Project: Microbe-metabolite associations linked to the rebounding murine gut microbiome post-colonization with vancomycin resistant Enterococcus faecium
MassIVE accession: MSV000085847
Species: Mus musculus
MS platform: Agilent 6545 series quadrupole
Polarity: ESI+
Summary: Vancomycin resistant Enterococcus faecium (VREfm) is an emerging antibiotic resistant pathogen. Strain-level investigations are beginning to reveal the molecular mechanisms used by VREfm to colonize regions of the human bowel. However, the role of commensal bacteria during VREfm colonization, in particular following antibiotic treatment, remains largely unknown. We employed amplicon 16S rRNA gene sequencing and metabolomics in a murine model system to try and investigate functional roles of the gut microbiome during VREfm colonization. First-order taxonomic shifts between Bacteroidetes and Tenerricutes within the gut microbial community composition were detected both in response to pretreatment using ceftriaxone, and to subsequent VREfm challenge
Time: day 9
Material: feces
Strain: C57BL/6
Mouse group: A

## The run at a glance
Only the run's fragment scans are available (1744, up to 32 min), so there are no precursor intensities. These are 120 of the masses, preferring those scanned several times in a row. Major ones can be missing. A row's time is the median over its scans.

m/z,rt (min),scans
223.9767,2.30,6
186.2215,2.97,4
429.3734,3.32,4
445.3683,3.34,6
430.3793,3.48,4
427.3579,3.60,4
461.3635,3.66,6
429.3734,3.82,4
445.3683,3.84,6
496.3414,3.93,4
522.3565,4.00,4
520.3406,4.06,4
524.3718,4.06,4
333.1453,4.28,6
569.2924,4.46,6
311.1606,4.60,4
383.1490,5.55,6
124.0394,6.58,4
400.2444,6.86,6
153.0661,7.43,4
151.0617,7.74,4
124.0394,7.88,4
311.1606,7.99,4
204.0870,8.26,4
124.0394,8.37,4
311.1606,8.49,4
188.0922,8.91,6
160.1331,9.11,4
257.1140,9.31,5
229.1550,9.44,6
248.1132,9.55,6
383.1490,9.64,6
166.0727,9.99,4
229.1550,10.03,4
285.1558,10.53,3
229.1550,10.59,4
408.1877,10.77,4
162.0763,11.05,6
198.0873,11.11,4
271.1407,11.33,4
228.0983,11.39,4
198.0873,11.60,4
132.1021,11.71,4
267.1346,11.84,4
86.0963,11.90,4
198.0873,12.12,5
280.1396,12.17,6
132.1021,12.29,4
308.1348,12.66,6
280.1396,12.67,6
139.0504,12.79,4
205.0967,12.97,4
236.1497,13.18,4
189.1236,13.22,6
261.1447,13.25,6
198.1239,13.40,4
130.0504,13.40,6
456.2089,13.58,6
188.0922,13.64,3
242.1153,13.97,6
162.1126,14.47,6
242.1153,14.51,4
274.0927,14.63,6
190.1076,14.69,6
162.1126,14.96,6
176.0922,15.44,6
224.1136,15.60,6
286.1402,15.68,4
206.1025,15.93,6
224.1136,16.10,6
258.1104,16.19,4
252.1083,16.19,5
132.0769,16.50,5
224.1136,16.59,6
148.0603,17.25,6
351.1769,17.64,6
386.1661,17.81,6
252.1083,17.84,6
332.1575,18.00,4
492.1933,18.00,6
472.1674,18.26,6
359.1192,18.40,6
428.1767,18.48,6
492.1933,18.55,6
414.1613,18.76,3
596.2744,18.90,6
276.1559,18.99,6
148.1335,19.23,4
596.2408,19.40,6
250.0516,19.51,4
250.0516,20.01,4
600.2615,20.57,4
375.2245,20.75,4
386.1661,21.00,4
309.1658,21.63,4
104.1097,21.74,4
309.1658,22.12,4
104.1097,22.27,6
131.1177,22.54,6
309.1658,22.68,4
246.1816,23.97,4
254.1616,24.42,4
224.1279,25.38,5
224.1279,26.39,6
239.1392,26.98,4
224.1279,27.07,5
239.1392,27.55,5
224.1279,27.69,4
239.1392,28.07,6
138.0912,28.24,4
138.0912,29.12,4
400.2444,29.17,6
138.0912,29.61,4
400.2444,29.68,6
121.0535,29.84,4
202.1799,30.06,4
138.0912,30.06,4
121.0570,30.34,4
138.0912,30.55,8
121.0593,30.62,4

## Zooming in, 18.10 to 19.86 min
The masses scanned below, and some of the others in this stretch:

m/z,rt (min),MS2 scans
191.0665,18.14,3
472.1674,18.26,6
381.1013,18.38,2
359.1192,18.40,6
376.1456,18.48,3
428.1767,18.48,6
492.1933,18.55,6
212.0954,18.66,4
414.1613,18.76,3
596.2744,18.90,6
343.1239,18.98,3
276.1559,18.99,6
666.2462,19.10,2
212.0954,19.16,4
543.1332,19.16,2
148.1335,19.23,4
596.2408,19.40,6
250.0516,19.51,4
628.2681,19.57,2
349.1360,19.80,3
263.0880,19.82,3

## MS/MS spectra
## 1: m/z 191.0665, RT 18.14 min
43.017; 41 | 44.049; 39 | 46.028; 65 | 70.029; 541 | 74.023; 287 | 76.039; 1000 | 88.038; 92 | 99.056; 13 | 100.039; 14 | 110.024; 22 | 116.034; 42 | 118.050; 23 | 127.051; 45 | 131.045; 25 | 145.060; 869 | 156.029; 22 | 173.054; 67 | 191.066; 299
[M+H]+ of C6H10N2O5; best candidate, uncertain: H-ASP(GLY-OH)-OH, NC(CC(=O)NCC(=O)O)C(=O)O. (p = 0.55). Class: Carboxylic acids and derivatives.
Peaks: 191.066 = C6H11N2O5+ precursor; 145.060 = C5H9N2O3+ (CH2O2 lost); 116.034 = C4H6NO3+ (C2H5NO2 lost); 88.038 = C3H6NO2+ (C3H5NO3 lost); 76.039 = C2H6NO2+ (C4H5NO3 lost); 74.023 = C2H4NO2+ (C4H7NO3 lost); 70.029 = C3H4NO+ (C3H7NO4 lost); 46.028 = CH4NO+ (C5H7NO4 lost); 43.017 = C2H3O+ (C4H8N2O4 lost)
Possible structures for C6H10N2O5 [M+H]+ (probability): 0.55 H-ASP(GLY-OH)-OH, NC(CC(=O)NCC(=O)O)C(=O)O; 0.08 NC(CC(=O)O)C(=O)NCC(=O)O; 0.37 none of these

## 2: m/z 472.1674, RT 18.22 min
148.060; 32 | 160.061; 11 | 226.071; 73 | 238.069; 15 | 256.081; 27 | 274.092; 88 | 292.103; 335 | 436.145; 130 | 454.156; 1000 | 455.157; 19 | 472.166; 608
Likely formula C17H29NO14 ([M+H]+, ion C17H30NO14+). (p = 0.98).
Peaks: 472.166 = C17H30NO14+ precursor; 454.156 = C17H28NO13+ (H2O lost); 436.145 = C17H26NO12+ (2 H2O lost); 292.103 = C11H18NO8+ (C6H12O6 lost); 274.092 = C11H16NO7+ (C6H14O7 lost); 226.071 = C10H12NO5+
Possible structures for C17H29NO14 [M+H]+ (probability): 0.14 O=C(O)CCC(NCC1(O)OCC(O)C(OC2OC(CO)C(O)C(O)C2O)C1O)C(=O)O; 0.05 O=C(O)CCC(NCC1(O)OC(CO)C(OC2OC(CO)C(O)C(O)C2O)C1O)C(=O)O (in silico); 0.81 none of these

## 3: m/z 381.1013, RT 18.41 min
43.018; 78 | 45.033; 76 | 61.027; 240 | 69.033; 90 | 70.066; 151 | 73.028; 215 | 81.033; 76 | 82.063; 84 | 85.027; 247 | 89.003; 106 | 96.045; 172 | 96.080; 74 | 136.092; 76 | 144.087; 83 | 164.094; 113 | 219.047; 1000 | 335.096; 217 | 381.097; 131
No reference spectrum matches. No formula scored well. Neutral losses: C6H10O5 to 219.047. By mass alone: 96.080 C6H10N+, 81.033 C5H5O+, 73.028 C3H5O2+, 70.066 C4H8N+, 43.018 C2H3O+.

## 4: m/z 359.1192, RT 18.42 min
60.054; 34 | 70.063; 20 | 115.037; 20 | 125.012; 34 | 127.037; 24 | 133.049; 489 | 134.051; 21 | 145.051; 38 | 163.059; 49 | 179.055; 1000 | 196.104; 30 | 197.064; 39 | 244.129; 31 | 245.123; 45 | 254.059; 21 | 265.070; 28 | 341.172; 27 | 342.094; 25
Likely formula C12H22O12 ([M+H]+, ion C12H23O12+). This scan alone may not settle the call. (p = 0.84).
Peaks: 179.055 = C6H11O6+ (C6H12O6 lost); 163.059 = C6H11O5+ (C6H12O7 lost); 133.049 = C5H9O4+
Possible structures for C12H22O12 [M+H]+ (probability): 0.11 Lactobionic acid, O=C(O)C(O)C(O)C(OC1OC(CO)C(O)C(O)C1O)C(O)CO; 0.04 melibionic acid, O=C(O)C(O)C(O)C(O)C(O)COC1OC(CO)C(O)C(O)C1O; 0.85 none of these

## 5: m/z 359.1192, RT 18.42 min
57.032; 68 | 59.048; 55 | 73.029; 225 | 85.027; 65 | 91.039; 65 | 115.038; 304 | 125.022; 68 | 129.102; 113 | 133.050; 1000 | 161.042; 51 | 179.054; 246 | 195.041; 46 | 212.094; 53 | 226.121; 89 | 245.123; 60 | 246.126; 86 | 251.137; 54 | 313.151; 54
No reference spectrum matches. No formula scored well. Neutral losses: C6H12O6 to 179.054. By mass alone: 129.102 C6H13N2O+, 115.038 C5H7O3+, 91.039 C3H7O3+, 73.029 C3H5O2+, 59.048 C3H7O+.

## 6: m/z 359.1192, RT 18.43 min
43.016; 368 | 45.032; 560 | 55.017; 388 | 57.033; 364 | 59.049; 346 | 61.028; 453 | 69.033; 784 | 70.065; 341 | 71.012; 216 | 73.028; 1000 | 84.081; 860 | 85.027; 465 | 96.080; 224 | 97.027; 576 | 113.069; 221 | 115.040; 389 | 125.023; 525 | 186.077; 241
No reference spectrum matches. No formula scored well. By mass alone: 125.023 C6H5O3+, 96.080 C6H10N+, 84.081 C5H10N+, 73.028 C3H5O2+, 71.012 C3H3O2+, 70.065 C4H8N+, 61.028 C2H5O2+, 59.049 C3H7O+, 57.033 C3H5O+, 55.017 C3H3O+.

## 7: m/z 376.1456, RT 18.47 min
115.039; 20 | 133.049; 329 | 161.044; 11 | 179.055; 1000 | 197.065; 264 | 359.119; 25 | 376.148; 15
Likely Lactobionic acid, O=C(O)C(O)C(O)C(OC1OC(CO)C(O)C(O)C1O)C(O)CO or a close isomer (C12H22O12, [M+NH4]+). (p = 0.85). Class: Fatty Acyls.
Peaks: 376.148 = C12H26NO12+ precursor; 197.065 = C6H13O7+ (C6H13NO5 lost); 179.055 = C6H11O6+ (C6H15NO6 lost); 133.049 = C5H9O4+

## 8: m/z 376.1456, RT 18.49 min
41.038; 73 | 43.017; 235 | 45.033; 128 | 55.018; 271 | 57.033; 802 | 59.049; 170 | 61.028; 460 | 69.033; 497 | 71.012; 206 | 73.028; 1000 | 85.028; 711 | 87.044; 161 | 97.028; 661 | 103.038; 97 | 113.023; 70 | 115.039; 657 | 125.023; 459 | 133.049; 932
Lactobionic acid, C12H22O12, [M+NH4]+, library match (level 2). SMILES O=C(O)C(O)C(O)C(OC1OC(CO)C(O)C(O)C1O)C(O)CO Stereochemistry is not determined. Class: Fatty Acyls.
Peaks: 133.049 = C5H9O4+; 125.023 = C6H5O3+; 115.039 = C5H7O3+; 113.023 = C5H5O3+; 103.038 = C4H7O3+; 97.028 = C5H5O2+; 87.044 = C4H7O2+; 85.028 = C4H5O2+; 73.028 = C3H5O2+; 71.012 = C3H3O2+; 69.033 = C4H5O+; 61.028 = C2H5O2+; 59.049 = C3H7O+; 57.033 = C3H5O+; 55.018 = C3H3O+

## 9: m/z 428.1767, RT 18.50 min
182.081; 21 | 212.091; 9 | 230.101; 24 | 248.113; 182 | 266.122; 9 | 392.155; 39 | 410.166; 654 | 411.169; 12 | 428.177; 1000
Likely formula C16H29NO12 ([M+H]+, ion C16H30NO12+). (p = 0.94).
Peaks: 428.177 = C16H30NO12+ precursor; 410.166 = C16H28NO11+ (H2O lost); 392.155 = C16H26NO10+ (2 H2O lost); 248.113 = C10H18NO6+ (C6H12O6 lost)
Possible structures for C16H29NO12 [M+H]+ (probability): 0.06 O=C(O)CCCNCC1(O)OCC(O)C(OC2OC(CO)C(O)C(O)C2O)C1O (in silico); 0.04 O=C(O)CCCNCC1(O)OC(CO)C(OC2OC(CO)C(O)C(O)C2O)C1O (in silico); 0.90 none of these

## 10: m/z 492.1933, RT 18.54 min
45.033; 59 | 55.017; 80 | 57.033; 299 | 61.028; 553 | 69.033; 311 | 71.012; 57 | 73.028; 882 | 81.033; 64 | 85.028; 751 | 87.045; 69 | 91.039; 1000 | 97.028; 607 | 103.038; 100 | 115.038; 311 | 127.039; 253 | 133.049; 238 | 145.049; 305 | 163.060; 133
Likely formula C17H30O15 ([M+NH4]+, ion C17H34NO15+). (p = 0.98). Class: Organooxygen compounds.
Peaks: 163.060 = C6H11O5+; 145.049 = C6H9O4+; 133.049 = C5H9O4+; 127.039 = C6H7O3+; 115.038 = C5H7O3+; 103.038 = C4H7O3+; 97.028 = C5H5O2+; 91.039 = C3H7O3+; 85.028 = C4H5O2+; 81.033 = C5H5O+; 73.028 = C3H5O2+; 71.012 = C3H3O2+; 69.033 = C4H5O+; 61.028 = C2H5O2+; 57.033 = C3H5O+; 55.017 = C3H3O+; 45.033 = C2H5O+
Possible structures for C17H30O15 [M+NH4]+ (probability): 0.09 OCC1OC(OC2C(O)OC(COC3OCC(O)C(O)C3O)C(O)C2O)C(O)C(O)C1O; 0.08 OCC1OC(OC2OC(COC3OCC(O)C(O)C3O)C(O)C(O)C2O)C(O)C(O)C1O; 0.06 OCC1OC(OC2C(COC3OCC(O)C(O)C3O)OC(O)C(O)C2O)C(O)C(O)C1O; 0.04 OCC1OC(OC2C(O)C(CO)OC(O)C2OC2OCC(O)C(O)C2O)C(O)C(O)C1O; 0.73 none of these

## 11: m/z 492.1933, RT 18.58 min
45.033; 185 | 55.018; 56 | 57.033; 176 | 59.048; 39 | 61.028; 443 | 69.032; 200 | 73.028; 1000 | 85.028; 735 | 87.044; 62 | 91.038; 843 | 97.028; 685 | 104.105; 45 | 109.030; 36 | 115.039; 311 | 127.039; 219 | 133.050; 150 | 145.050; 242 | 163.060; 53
Likely formula C17H30O15 ([M+NH4]+, ion C17H34NO15+). (p = 0.98). Class: Organooxygen compounds.
Peaks: 163.060 = C6H11O5+; 145.050 = C6H9O4+; 133.050 = C5H9O4+; 127.039 = C6H7O3+; 115.039 = C5H7O3+; 97.028 = C5H5O2+; 91.038 = C3H7O3+; 87.044 = C4H7O2+; 85.028 = C4H5O2+; 73.028 = C3H5O2+; 69.032 = C4H5O+; 61.028 = C2H5O2+; 57.033 = C3H5O+; 55.018 = C3H3O+; 45.033 = C2H5O+
Possible structures for C17H30O15 [M+NH4]+ (probability): 0.09 OCC1OC(OC2C(O)OC(COC3OCC(O)C(O)C3O)C(O)C2O)C(O)C(O)C1O; 0.08 OCC1OC(OC2OC(COC3OCC(O)C(O)C3O)C(O)C(O)C2O)C(O)C(O)C1O; 0.06 OCC1OC(OC2C(COC3OCC(O)C(O)C3O)OC(O)C(O)C2O)C(O)C(O)C1O; 0.04 OCC1OC(OC2C(O)C(CO)OC(O)C2OC2OCC(O)C(O)C2O)C(O)C(O)C1O; 0.73 none of these

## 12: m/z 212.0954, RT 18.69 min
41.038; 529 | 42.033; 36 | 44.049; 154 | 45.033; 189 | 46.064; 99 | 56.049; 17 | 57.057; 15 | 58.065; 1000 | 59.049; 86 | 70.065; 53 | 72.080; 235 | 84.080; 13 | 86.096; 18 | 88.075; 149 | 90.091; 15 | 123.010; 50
[M]+ of C7H18NO4S, probably C[N+](C)(CCO)CCCS(=O)(=O)[O-]. (p = 0.81). Class: Organic sulfonic acids and derivatives.
Peaks: 123.010 = C3H7O3S+ (C4H11NO lost); 88.075 = C4H10NO+ (C3H8O3S lost); 72.080 = C4H10N+ (C3H8O4S lost); 70.065 = C4H8N+; 59.049 = C3H7O+ (C4H11NO3S lost); 58.065 = C3H8N+ dimethyliminium; 46.064 = C2H8N+ (C5H10O4S lost); 45.033 = C2H5O+ (C5H13NO3S lost); 44.049 = C2H6N+ (C5H12O4S lost); 41.038 = C3H5+
Possible structures for C7H17NO4S [M]+ (probability): 0.81 C[N+](C)(CCO)CCCS(=O)(=O)[O-]; 0.19 none of these

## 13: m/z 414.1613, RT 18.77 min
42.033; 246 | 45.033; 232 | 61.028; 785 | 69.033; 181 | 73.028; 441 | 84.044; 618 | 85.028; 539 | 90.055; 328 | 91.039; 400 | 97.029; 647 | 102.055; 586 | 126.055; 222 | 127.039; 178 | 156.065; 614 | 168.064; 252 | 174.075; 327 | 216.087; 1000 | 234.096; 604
Likely formula C15H27NO12 ([M+H]+, ion C15H28NO12+). (p = 0.98).
Peaks: 234.096 = C9H16NO6+ (C6H12O6 lost); 216.087 = C9H14NO5+ (C6H14O7 lost); 174.075 = C7H12NO4+; 168.064 = C8H10NO3+; 156.065 = C7H10NO3+; 127.039 = C6H7O3+; 126.055 = C6H8NO2+; 102.055 = C4H8NO2+; 97.029 = C5H5O2+; 91.039 = C3H7O3+; 90.055 = C3H8NO2+; 85.028 = C4H5O2+; 84.044 = C4H6NO+; 73.028 = C3H5O2+; 69.033 = C4H5O+; 61.028 = C2H5O2+; 45.033 = C2H5O+; 42.033 = C2H4N+

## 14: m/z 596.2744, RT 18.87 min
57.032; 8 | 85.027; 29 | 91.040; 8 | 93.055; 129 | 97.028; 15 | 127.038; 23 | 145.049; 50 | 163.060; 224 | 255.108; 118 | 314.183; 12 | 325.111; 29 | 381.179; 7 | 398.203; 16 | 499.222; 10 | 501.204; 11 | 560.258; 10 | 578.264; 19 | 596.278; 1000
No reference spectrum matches. No formula scored well. By mass alone: 163.060 C6H11O5+, 127.038 C6H7O3+, 97.028 C5H5O2+, 93.055 C3H9O3+, 85.027 C4H5O2+.

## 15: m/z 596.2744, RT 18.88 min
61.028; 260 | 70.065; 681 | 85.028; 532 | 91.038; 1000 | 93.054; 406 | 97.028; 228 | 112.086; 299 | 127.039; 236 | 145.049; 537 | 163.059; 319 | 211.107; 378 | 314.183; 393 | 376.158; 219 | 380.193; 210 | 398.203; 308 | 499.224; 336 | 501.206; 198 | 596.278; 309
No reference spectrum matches. No formula scored well. By mass alone: 127.039 C6H7O3+, 93.054 C3H9O3+, 91.038 C3H7O3+, 85.028 C4H5O2+, 70.065 C4H8N+, 61.028 C2H5O2+.

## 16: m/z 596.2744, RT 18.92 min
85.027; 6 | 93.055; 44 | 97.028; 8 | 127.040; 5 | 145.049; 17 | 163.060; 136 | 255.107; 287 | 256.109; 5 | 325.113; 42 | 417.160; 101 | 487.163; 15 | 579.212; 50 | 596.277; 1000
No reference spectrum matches. No formula scored well. By mass alone: 163.060 C6H11O5+, 93.055 C3H9O3+.

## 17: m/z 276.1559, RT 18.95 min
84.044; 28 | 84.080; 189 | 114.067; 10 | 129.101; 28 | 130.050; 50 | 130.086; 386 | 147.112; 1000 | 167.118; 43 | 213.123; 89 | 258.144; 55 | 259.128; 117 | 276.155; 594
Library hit: NC(CCCCNC(=O)CCC(N)C(=O)O)C(=O)O; C11H21N3O5; [M+H]+. (Organic acids and derivatives / Carboxylic acids and derivatives).
Peaks: 276.155 = C11H22N3O5+ precursor; 259.128 = C11H19N2O5+ (NH3 lost); 258.144 = C11H20N3O4+ (H2O lost); 213.123 = C10H17N2O3+ (CH5NO2 lost); 167.118 = C9H15N2O+ (C2H7NO4 lost); 147.112 = C6H15N2O2+ (piece *NCCCCC(N)C(=O)O); 130.086 = C6H12NO2+ (piece *CCCCC(N)C(=O)O); 130.050 = C5H8NO3+ (piece *C(=O)CCC(N)C(=O)O); 129.101 = C6H13N2O+ (C5H9NO4 lost); 84.080 = C5H10N+ (C6H12N2O5 lost); 84.044 = C4H6NO+ (C7H16N2O4 lost)

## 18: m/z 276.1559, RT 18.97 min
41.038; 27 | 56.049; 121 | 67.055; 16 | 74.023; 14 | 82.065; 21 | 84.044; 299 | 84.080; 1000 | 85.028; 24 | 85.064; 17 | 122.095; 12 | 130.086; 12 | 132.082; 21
[M+H]+ of C11H21N3O5; a weak lead is lysylglutamic acid, NCCCCC(N)C(=O)NC(CCC(=O)O)C(=O)O or something close to it. (p = 0.51). Class: Carboxylic acids and derivatives.
Peaks: 84.080 = C5H10N+ (C6H12N2O5 lost); 84.044 = C4H6NO+ (C7H16N2O4 lost); 56.049 = C3H6N+

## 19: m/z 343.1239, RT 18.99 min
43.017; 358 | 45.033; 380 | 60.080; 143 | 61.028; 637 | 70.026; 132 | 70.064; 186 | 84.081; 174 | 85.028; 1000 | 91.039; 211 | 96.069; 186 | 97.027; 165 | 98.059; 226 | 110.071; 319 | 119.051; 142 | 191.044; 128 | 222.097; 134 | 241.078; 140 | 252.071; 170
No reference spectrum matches. No formula scored well. By mass alone: 110.071 C5H8N3+, 91.039 C3H7O3+, 85.028 C4H5O2+, 84.081 C5H10N+, 70.064 C4H8N+, 61.028 C2H5O2+, 60.080 C3H10N+, 45.033 C2H5O+.

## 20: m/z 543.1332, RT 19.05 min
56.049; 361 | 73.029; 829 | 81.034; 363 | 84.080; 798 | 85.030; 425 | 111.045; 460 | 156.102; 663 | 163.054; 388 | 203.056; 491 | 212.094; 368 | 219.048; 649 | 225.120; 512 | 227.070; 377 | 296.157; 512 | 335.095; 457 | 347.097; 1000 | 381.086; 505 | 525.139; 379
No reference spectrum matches. No formula scored well. By mass alone: 81.034 C5H5O+, 73.029 C3H5O2+, 56.049 C3H6N+.

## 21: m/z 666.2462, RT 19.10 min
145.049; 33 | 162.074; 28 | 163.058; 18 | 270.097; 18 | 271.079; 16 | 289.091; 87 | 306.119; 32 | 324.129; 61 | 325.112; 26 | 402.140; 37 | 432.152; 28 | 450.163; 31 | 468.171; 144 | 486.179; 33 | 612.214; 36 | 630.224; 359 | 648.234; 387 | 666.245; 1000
Tentative composition C24H44NO20+. (p = 0.52).
Peaks: 666.245 = C24H44NO20+ precursor; 648.234 = C24H42NO19+ (H2O lost); 630.224 = C24H40NO18+ (2 H2O lost); 612.214 = C24H38NO17+ (3 H2O lost); 486.179 = C18H32NO14+ (C6H12O6 lost); 468.171 = C18H30NO13+ (C6H14O7 lost); 325.112 = C12H21O10+; 324.129 = C12H22NO9+; 289.091 = C12H17O8+; 270.097 = C12H16NO6+; 145.049 = C6H9O4+

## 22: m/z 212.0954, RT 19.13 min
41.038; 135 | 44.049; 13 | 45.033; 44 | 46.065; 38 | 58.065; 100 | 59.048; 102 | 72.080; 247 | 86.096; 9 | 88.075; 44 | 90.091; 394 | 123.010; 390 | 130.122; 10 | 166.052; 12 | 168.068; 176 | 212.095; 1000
The ion is C7H18NO4S+. (p = 1.00). Class: Organic sulfonic acids and derivatives.
Peaks: 212.095 = C7H18NO4S+ precursor; 168.068 = C5H14NO3S+ (C2H4O lost); 123.010 = C3H7O3S+ (C4H11NO lost); 90.091 = C4H12NO+ (C3H6O3S lost); 88.075 = C4H10NO+ (C3H8O3S lost); 72.080 = C4H10N+ (C3H8O4S lost); 59.048 = C3H7O+ (C4H11NO3S lost); 58.065 = C3H8N+ (C4H10O4S lost); 46.065 = C2H8N+ (C5H10O4S lost); 45.033 = C2H5O+ (C5H13NO3S lost); 41.038 = C3H5+

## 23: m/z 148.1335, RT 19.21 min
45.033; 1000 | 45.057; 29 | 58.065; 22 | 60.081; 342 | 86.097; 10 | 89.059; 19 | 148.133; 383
The ion is C7H18NO2+. (p = 1.00). Class: Organonitrogen compounds.
Peaks: 148.133 = C7H18NO2+ precursor; 60.081 = C3H10N+ (C4H8O2 lost); 45.033 = C2H5O+ (C5H13NO lost)

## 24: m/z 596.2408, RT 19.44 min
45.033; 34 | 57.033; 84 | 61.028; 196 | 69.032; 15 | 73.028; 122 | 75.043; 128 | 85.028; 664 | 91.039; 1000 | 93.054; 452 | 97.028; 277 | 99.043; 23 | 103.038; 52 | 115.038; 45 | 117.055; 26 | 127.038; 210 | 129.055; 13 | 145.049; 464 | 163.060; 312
Likely formula C21H38O18 ([M+NH4]+, ion C21H42NO18+). (p = 0.96). Class: Glycerolipids.
Peaks: 163.060 = C6H11O5+; 145.049 = C6H9O4+; 127.038 = C6H7O3+; 115.038 = C5H7O3+; 103.038 = C4H7O3+; 97.028 = C5H5O2+; 93.054 = C3H9O3+; 91.039 = C3H7O3+; 85.028 = C4H5O2+; 75.043 = C3H7O2+; 73.028 = C3H5O2+; 61.028 = C2H5O2+; 57.033 = C3H5O+
Possible structures for C21H38O18 [M+NH4]+ (probability): 0.06 OCC(CO)OC1OC(CO)C(OC2OC(CO)C(OC3OC(CO)C(O)C(O)C3O)C(O)C2O)C(O)C1O; 0.04 OCC(O)COC1OC(COC2OC(COC3OC(CO)C(O)C(O)C3O)C(O)C(O)C2O)C(O)C(O)C1O; 0.03 OCC(O)COC1OC(CO)C(O)C(OC2OC(CO)C(O)C(OC3OC(CO)C(O)C(O)C3O)C2O)C1O; 0.87 none of these

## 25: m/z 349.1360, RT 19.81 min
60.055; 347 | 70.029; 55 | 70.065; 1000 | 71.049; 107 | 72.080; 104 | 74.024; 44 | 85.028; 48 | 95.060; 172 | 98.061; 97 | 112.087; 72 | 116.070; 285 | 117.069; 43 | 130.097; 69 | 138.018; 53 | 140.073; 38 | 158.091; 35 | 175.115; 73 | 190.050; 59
Likely formula C12H20N4O8 ([M+H]+, ion C12H21N4O8+). (p = 0.97). Class: Carboxylic acids and derivatives.
Peaks: 190.050 = C10H8NO3+; 138.018 = C6H4NO3+; 130.097 = C5H12N3O+; 117.069 = C9H9+; 116.070 = C5H10NO2+; 112.087 = C5H10N3+; 98.061 = C5H8NO+; 95.060 = C5H7N2+; 85.028 = C4H5O2+; 74.024 = C2H4NO2+; 72.080 = C4H10N+; 71.049 = C4H7O+; 70.065 = C4H8N+; 70.029 = C3H4NO+
Possible structures for C12H20N4O8 [M+H]+ (probability): 0.21 N=C(N)NCCCC(NC(=O)C(O)(CC(=O)O)CC(=O)O)C(=O)O; 0.10 N2-(2-Carboxymethyl-2-hydroxysuccinoyl)arginine, COC(=O)C(O)(CC(=O)O)C(=O)NC(CCCNC(=N)N)C(=O)O; 0.05 NC(N)=NCCCC(N)C(=O)OC(=O)CC(O)(CC(=O)O)C(=O)O; 0.64 none of these

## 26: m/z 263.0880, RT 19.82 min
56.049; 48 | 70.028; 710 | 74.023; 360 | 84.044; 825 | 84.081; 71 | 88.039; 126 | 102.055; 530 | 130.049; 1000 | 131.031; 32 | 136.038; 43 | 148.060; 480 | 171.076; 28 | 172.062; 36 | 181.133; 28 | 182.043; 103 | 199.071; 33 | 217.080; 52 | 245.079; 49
Likely formula C9H14N2O7 ([M+H]+, ion C9H15N2O7+). (p = 0.99).
Peaks: 148.060 = C5H10NO4+ (C4H5NO3 lost); 130.049 = C5H8NO3+ (C4H7NO4 lost); 102.055 = C4H8NO2+ (C5H7NO5 lost); 88.039 = C3H6NO2+ (C6H9NO5 lost); 84.081 = C5H10N+ (C4H5NO7 lost); 84.044 = C4H6NO+ (C5H9NO6 lost); 74.023 = C2H4NO2+ (C7H11NO5 lost); 70.028 = C3H4NO+ (C6H11NO6 lost); 56.049 = C3H6N+
Possible structures for C9H14N2O7 [M+H]+ (probability): 0.28 beta-Asp-Glu, NC(CC(=O)NC(CCC(=O)O)C(=O)O)C(=O)O; 0.04 Asp-Glu, NC(CC(=O)O)C(=O)NC(CCC(=O)O)C(=O)O; 0.68 none of these

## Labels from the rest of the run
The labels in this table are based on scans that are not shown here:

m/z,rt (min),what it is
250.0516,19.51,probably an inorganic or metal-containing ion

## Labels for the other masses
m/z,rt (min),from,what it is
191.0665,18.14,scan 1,"tentatively H-ASP(GLY-OH)-OH, C6H10N2O5 [M+H]+"
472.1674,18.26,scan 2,probably C17H29NO14 [M+H]+
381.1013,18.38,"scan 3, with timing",probably [M+Na]+ of the molecule that gives 359.1192 (C12H22O12)
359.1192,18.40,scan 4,probably C12H22O12 [M+H]+
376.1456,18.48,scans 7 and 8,"likely Lactobionic acid or an isomer, C12H22O12 [M+NH4]+"
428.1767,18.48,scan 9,probably C16H29NO12 [M+H]+
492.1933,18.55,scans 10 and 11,probably C17H30O15 [M+NH4]+
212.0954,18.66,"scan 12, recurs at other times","likely C[N+](C)(CCO)CCCS(=O)(=O)[O-], C7H18NO4S [M]+, usually a lab contaminant (perhaps background, or a peak's tail)"
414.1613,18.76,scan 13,probably C15H27NO12 [M+H]+
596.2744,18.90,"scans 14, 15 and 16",unlabelled
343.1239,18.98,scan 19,unlabelled
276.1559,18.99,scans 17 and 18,"putatively NC(CCCCNC(=O)CCC(N)C(=O)O)C(=O)O, C11H21N3O5 [M+H]+"
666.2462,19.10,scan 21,tentatively C24H44NO20+
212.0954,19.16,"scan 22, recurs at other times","C7H18NO4S+ (perhaps background, or a peak's tail)"
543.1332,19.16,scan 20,unlabelled
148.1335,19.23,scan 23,C7H18NO2+
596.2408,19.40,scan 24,probably C21H38O18 [M+NH4]+
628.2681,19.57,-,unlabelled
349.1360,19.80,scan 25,probably C12H20N4O8 [M+H]+
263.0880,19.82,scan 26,probably C9H14N2O7 [M+H]+

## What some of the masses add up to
- At 18.40 min, 2 masses probably come from one molecule, C12H22O12: 359.1192 [M+H]+ and 381.1013 [M+Na]+.